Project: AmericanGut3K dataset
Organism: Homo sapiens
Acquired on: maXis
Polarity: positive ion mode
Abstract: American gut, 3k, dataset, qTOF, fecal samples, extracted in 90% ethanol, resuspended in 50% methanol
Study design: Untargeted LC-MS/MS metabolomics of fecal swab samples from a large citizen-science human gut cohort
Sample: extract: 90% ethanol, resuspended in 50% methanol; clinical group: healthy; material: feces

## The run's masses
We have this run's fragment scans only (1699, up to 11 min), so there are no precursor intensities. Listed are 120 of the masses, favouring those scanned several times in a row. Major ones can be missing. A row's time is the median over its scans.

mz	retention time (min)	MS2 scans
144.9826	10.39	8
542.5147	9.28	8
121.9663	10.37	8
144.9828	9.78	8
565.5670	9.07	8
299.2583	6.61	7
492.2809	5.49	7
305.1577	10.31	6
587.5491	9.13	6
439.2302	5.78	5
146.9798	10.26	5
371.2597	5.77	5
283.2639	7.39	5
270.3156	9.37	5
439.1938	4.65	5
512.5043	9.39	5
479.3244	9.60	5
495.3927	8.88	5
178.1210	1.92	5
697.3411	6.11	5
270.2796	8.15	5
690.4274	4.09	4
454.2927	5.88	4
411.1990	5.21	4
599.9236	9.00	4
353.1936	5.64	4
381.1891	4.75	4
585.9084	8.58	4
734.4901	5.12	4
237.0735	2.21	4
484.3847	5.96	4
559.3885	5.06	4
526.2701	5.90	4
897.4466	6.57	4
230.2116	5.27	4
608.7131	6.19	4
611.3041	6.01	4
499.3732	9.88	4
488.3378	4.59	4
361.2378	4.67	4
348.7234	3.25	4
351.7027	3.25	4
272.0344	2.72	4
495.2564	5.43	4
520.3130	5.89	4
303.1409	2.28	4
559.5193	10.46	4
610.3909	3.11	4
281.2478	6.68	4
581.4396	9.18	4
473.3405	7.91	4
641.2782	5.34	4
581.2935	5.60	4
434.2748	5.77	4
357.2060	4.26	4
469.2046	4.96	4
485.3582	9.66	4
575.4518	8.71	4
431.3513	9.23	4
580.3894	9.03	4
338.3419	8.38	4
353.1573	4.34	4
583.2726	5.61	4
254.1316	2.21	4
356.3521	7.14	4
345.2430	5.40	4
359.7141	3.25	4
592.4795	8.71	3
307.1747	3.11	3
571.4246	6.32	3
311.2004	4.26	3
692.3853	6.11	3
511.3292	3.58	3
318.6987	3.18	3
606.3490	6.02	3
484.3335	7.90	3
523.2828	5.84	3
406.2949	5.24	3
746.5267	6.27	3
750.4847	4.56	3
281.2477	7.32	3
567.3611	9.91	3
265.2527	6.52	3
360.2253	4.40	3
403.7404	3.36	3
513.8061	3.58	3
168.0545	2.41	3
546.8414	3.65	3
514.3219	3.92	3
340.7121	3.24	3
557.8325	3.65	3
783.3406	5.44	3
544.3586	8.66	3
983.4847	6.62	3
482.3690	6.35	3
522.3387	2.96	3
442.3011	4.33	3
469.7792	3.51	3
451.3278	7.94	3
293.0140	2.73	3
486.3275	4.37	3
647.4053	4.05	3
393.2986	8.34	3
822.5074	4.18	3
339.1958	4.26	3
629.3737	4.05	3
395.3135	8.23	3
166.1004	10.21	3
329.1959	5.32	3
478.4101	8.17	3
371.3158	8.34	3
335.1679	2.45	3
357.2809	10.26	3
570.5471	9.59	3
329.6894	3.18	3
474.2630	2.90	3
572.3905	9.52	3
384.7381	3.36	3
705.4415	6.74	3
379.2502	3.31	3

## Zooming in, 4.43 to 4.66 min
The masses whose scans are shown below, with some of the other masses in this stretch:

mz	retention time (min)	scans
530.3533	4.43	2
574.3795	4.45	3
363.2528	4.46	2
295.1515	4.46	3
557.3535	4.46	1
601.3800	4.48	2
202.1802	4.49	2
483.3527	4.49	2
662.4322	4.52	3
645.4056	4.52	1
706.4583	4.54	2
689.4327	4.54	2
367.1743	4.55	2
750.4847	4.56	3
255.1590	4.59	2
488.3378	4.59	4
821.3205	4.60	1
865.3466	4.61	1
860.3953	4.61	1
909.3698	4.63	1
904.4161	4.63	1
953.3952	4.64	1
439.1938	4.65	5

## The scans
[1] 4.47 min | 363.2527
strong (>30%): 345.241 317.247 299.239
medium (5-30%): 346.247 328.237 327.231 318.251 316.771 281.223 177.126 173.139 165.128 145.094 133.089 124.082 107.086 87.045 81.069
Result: Likely formula C22H34O4 ([M+H]+, ion C22H35O4+). Confidence 0.72.
Peaks: 345.241 C22H33O3+ loss of H2O; 327.231 C22H31O2+ loss of 2 H2O; 317.247 C21H33O2+ loss of CH2O2; 177.126 C12H17O+; 165.128 C11H17O+; 107.086 C8H11+; 87.045 C4H7O2+; 81.069 C6H9+
Structure candidates for C22H34O4 [M+H]+, most likely first: CC1CCC2C3CCC(C(C)C(=O)O)C3(C)CC(=O)C23CCCC(C1)O3, p=7%; CC(=O)CC1(O)CC23CCC4C(C)(C(=O)O)CCCC4(C)C2CCC1C3, p=4%; CC(C(=O)O)C1CCC2C3CCC4CC(O)CCC4(C)C3C(=O)CC12C, p=4%; not listed, p=85%

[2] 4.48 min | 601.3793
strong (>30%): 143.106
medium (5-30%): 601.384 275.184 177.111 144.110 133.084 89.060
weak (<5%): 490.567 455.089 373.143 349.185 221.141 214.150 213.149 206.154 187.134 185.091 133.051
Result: Best ion formula, uncertain: C28H57O13+. A better scan would help confirm this. Confidence 0.85.
Peaks: 601.384 precursor; 275.184 C14H27O5+; 213.149 C12H21O3+; 143.106 C8H15O2+; 89.060 C4H9O2+

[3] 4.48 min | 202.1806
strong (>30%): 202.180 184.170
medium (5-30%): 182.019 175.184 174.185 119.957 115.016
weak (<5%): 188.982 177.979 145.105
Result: Likely formula C11H23NO2 ([M+H]+, ion C11H24NO2+). A better scan would help confirm this. Confidence 0.90.
Peaks: 202.180 precursor; 184.170 C11H22NO+ loss of H2O; 174.185 C10H24NO+ loss of CO

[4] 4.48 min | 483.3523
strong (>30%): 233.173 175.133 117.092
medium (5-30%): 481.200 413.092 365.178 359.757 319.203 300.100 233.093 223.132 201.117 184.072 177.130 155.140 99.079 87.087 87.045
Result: Likely PPG (8), CC(O)COC(C)COC(C)COC(C)COC(C)COC(C)COC(C)COC(C)CO (C24H50O9, [M+H]+). Confidence 0.83. Likely class: Organooxygen compounds.
Peaks: 233.173 C12H25O4+; 223.132 C13H19O3+; 175.133 C9H19O3+; 117.092 C6H13O2+; 87.045 C4H7O2+
Structure candidates for C24H50O9 [M+H]+, most likely first: PPG (8), CC(O)COC(C)COC(C)COC(C)COC(C)COC(C)COC(C)COC(C)CO, p=83%; CC(O)COC(C)COC(C)COC(C)COCC(C)OCC(C)OCC(C)OCC(C)O, p=5%; not listed, p=12%

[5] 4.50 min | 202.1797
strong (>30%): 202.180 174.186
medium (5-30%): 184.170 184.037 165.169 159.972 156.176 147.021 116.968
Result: Ion formula C11H24NO2+; adduct and structure open. A better scan would help confirm this.

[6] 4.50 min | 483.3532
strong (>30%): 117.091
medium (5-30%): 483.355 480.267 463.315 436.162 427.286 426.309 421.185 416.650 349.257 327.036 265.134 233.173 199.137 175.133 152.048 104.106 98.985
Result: Likely PPG (8), CC(O)COC(C)COC(C)COC(C)COC(C)COC(C)COC(C)COC(C)CO (C24H50O9, [M+H]+). Confidence 0.83. Likely class: Organooxygen compounds.
Peaks: 483.355 precursor; 349.257 C18H37O6+; 233.173 C12H25O4+; 175.133 C9H19O3+; 117.091 C6H13O2+
Structure candidates for C24H50O9 [M+H]+, most likely first: PPG (8), CC(O)COC(C)COC(C)COC(C)COC(C)COC(C)COC(C)COC(C)CO, p=83%; CC(O)COC(C)COC(C)COC(C)COCC(C)OCC(C)OCC(C)OCC(C)O, p=5%; not listed, p=12%

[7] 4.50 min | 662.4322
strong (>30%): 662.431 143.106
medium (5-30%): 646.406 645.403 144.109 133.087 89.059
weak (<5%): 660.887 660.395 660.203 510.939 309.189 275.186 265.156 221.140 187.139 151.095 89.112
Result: [M+NH4]+ of C30H60O14; best candidate, uncertain: CCCCCC(=O)OCCOCCOCCOCCOCCOCCOCCOCCOCCOCCOCCOCCO. Confidence 0.68. Likely class: Fatty Acyls.
Peaks: 662.431 precursor; 645.403 C30H61O14+ loss of NH3; 275.186 C14H27O5+; 143.106 C8H15O2+; 89.059 C4H9O2+
Structure candidates for C30H60O14 [M+NH4]+, most likely first: CCCCCC(=O)OCCOCCOCCOCCOCCOCCOCCOCCOCCOCCOCCOCCO, p=68%; not listed, p=32%

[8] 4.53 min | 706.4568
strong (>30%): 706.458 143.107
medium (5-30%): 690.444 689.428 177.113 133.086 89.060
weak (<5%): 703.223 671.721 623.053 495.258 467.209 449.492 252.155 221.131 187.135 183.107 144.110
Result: Best ion formula, uncertain: C32H68NO15+. Confidence 0.69.
Peaks: 706.458 precursor; 689.428 C32H65O15+ loss of NH3; 221.131 C17H17+; 143.107 C8H15O2+; 89.060 C4H9O2+

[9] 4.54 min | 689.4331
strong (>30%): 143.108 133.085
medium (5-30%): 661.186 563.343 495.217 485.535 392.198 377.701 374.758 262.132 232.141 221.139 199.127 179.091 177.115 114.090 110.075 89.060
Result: Best ion formula, uncertain: C32H65O15+. Another ion of the same compound would help confirm this.

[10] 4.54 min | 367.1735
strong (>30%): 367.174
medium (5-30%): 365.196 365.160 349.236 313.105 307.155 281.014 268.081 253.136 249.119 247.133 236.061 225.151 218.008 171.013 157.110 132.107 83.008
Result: Best ion formula, uncertain: C17H28NaO7+. A better scan would help confirm this.

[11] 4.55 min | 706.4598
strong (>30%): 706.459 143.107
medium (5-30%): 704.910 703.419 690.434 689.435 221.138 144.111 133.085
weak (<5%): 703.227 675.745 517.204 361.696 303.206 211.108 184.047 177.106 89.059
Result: Best ion formula, uncertain: C32H68NO15+. A better scan would help confirm this. Confidence 0.80.
Peaks: 706.459 precursor; 221.138 C10H21O5+; 143.107 C8H15O2+; 89.059 C4H9O2+

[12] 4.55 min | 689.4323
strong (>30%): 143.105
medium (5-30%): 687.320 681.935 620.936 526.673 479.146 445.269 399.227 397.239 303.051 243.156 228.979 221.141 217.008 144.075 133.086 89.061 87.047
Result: Best ion formula, uncertain: C32H65O15+. Another ion of the same compound would help confirm this.

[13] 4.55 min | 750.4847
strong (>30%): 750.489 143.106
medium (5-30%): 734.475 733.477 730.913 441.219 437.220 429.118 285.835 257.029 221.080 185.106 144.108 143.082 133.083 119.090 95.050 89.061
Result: Likely formula C34H68O16 ([M+NH4]+, ion C34H72NO16+). A better scan would help confirm this. Confidence 0.70.
Peaks: 750.489 precursor; 257.029 C10H9O8+; 221.080 C12H13O4+; 143.106 C8H15O2+; 95.050 C6H7O+; 89.061 C4H9O2+
Structure candidates for C34H68O16 [M+NH4]+, most likely first: CCCCCC(=O)OCCOCCOCCOCCOCCOCCOCCOCCOCCOCCOCCOCCOCCOCCO (in silico), p=13%; not listed, p=87%

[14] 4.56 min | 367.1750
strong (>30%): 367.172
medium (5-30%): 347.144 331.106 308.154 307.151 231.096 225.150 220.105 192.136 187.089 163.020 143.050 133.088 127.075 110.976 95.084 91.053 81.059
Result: Best ion formula, uncertain: C17H28NaO7+. A better scan would help confirm this.

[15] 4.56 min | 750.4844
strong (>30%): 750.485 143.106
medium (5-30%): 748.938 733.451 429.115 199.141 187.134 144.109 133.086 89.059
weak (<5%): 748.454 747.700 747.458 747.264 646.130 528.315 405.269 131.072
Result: Likely formula C34H68O16 ([M+NH4]+, ion C34H72NO16+). A better scan would help confirm this. Confidence 0.75.
Peaks: 750.485 precursor; 143.106 C8H15O2+; 89.059 C4H9O2+
Structure candidates for C34H68O16 [M+NH4]+, most likely first: CCCCCC(=O)OCCOCCOCCOCCOCCOCCOCCOCCOCCOCCOCCOCCOCCOCCO (in silico), p=14%; not listed, p=86%

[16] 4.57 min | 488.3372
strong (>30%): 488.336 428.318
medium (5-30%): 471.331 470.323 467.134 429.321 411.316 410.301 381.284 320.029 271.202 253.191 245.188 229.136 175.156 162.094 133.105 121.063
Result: Best ion formula, uncertain: C29H46NO5+.

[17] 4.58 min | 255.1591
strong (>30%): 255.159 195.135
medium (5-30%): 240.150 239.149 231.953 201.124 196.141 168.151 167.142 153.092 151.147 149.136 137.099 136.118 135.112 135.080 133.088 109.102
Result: Best ion formula, uncertain: C14H23O4+. A better scan would help confirm this. Much of the strong signal is not assigned to this ion.

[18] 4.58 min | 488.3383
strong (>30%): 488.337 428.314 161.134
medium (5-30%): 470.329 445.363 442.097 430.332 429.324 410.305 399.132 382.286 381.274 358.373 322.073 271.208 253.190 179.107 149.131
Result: Best ion formula, uncertain: C29H46NO5+. A better scan would help confirm this.

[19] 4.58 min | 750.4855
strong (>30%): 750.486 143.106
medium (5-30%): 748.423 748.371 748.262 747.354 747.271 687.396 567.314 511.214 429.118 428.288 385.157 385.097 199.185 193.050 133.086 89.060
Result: Best ion formula, uncertain: C34H72NO16+. A better scan would help confirm this.

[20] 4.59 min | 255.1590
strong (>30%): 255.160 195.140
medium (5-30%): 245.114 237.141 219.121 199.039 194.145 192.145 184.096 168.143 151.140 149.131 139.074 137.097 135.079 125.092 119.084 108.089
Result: Ion formula C14H23O4+; adduct and structure open. A better scan would help confirm this.

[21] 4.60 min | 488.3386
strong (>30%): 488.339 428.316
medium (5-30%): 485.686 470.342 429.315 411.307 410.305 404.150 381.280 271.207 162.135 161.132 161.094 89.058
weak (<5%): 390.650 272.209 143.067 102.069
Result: Best ion formula, uncertain: C29H46NO5+. Confidence 0.63.
Peaks: 488.339 precursor; 428.316 C27H42NO3+ loss of C2H4O2; 410.305 C27H40NO2+ loss of C2H6O3; 381.280 C26H37O2+; 161.132 C12H17+

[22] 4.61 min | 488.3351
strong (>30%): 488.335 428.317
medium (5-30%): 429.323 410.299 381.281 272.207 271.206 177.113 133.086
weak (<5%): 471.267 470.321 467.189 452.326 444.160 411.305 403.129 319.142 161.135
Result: Ion formula C29H46NO5+; adduct and structure open. A better scan would help confirm this. Confidence 0.92.
Peaks: 488.335 precursor; 428.317 C27H42NO3+ loss of C2H4O2; 319.142 C17H21NO5+•; 271.206 C19H27O+

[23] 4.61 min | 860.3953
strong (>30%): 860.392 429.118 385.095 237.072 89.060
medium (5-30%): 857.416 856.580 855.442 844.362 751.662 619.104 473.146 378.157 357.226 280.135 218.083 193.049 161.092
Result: By mass alone: 89.060 C4H9O2+.

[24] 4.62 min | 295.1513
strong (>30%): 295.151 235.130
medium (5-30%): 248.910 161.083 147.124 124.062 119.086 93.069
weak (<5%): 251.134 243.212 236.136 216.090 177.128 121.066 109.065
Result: Best ion formula, uncertain: C14H24NaO5+. Confidence 0.81.
Peaks: 295.151 precursor; 235.130 C12H20NaO3+ loss of C2H4O2; 119.086 C9H11+; 109.065 C7H9O+; 93.069 C7H9+

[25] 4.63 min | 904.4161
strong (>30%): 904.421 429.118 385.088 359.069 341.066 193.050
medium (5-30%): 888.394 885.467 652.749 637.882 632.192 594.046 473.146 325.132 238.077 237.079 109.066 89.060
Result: By mass alone: 89.060 C4H9O2+.

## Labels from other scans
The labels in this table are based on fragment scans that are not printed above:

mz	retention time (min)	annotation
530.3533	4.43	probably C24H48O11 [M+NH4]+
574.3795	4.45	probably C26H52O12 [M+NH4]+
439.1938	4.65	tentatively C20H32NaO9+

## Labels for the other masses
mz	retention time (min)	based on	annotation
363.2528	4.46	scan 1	probably C22H34O4 [M+H]+
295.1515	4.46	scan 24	tentatively C14H24NaO5+
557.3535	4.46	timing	probably [M+H]+ of the molecule that gives 574.3795 (C26H52O12)
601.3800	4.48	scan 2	tentatively C28H57O13+
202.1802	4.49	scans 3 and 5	probably C11H23NO2 [M+H]+
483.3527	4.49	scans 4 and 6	likely PPG (8), C24H50O9 [M+H]+, usually a lab contaminant
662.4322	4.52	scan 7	tentatively CCCCCC(=O)OCCOCCOCCOCCOCCOCCOCCOCCOCCOCCOCCOCCO, C30H60O14 [M+NH4]+, usually a lab contaminant
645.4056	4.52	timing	probably [M+H]+ of the molecule that gives 662.4322 (C30H60O14), usually a lab contaminant
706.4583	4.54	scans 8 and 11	tentatively C32H68NO15+
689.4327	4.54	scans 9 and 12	tentatively C32H65O15+
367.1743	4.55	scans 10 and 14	tentatively C17H28NaO7+
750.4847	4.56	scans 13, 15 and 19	probably C34H68O16 [M+NH4]+
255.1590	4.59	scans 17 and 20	tentatively C14H23O4+ (the spectrum may be mixed)
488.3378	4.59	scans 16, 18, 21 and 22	tentatively C29H46NO5+
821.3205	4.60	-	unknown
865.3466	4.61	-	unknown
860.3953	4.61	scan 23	unknown
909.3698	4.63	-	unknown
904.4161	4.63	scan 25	unknown
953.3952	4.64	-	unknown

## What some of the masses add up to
- At 4.45 min, 2 masses probably come from one molecule, C26H52O12: 574.3795 [M+NH4]+ and 557.3535 [M+H]+.
- At 4.52 min, 2 masses probably come from one molecule, tentatively CCCCCC(=O)OCCOCCOCCOCCOCCOCCOCCOCCOCCOCCOCCOCCO (C30H60O14), usually a lab contaminant: 662.4322 [M+NH4]+ and 645.4056 [M+H]+.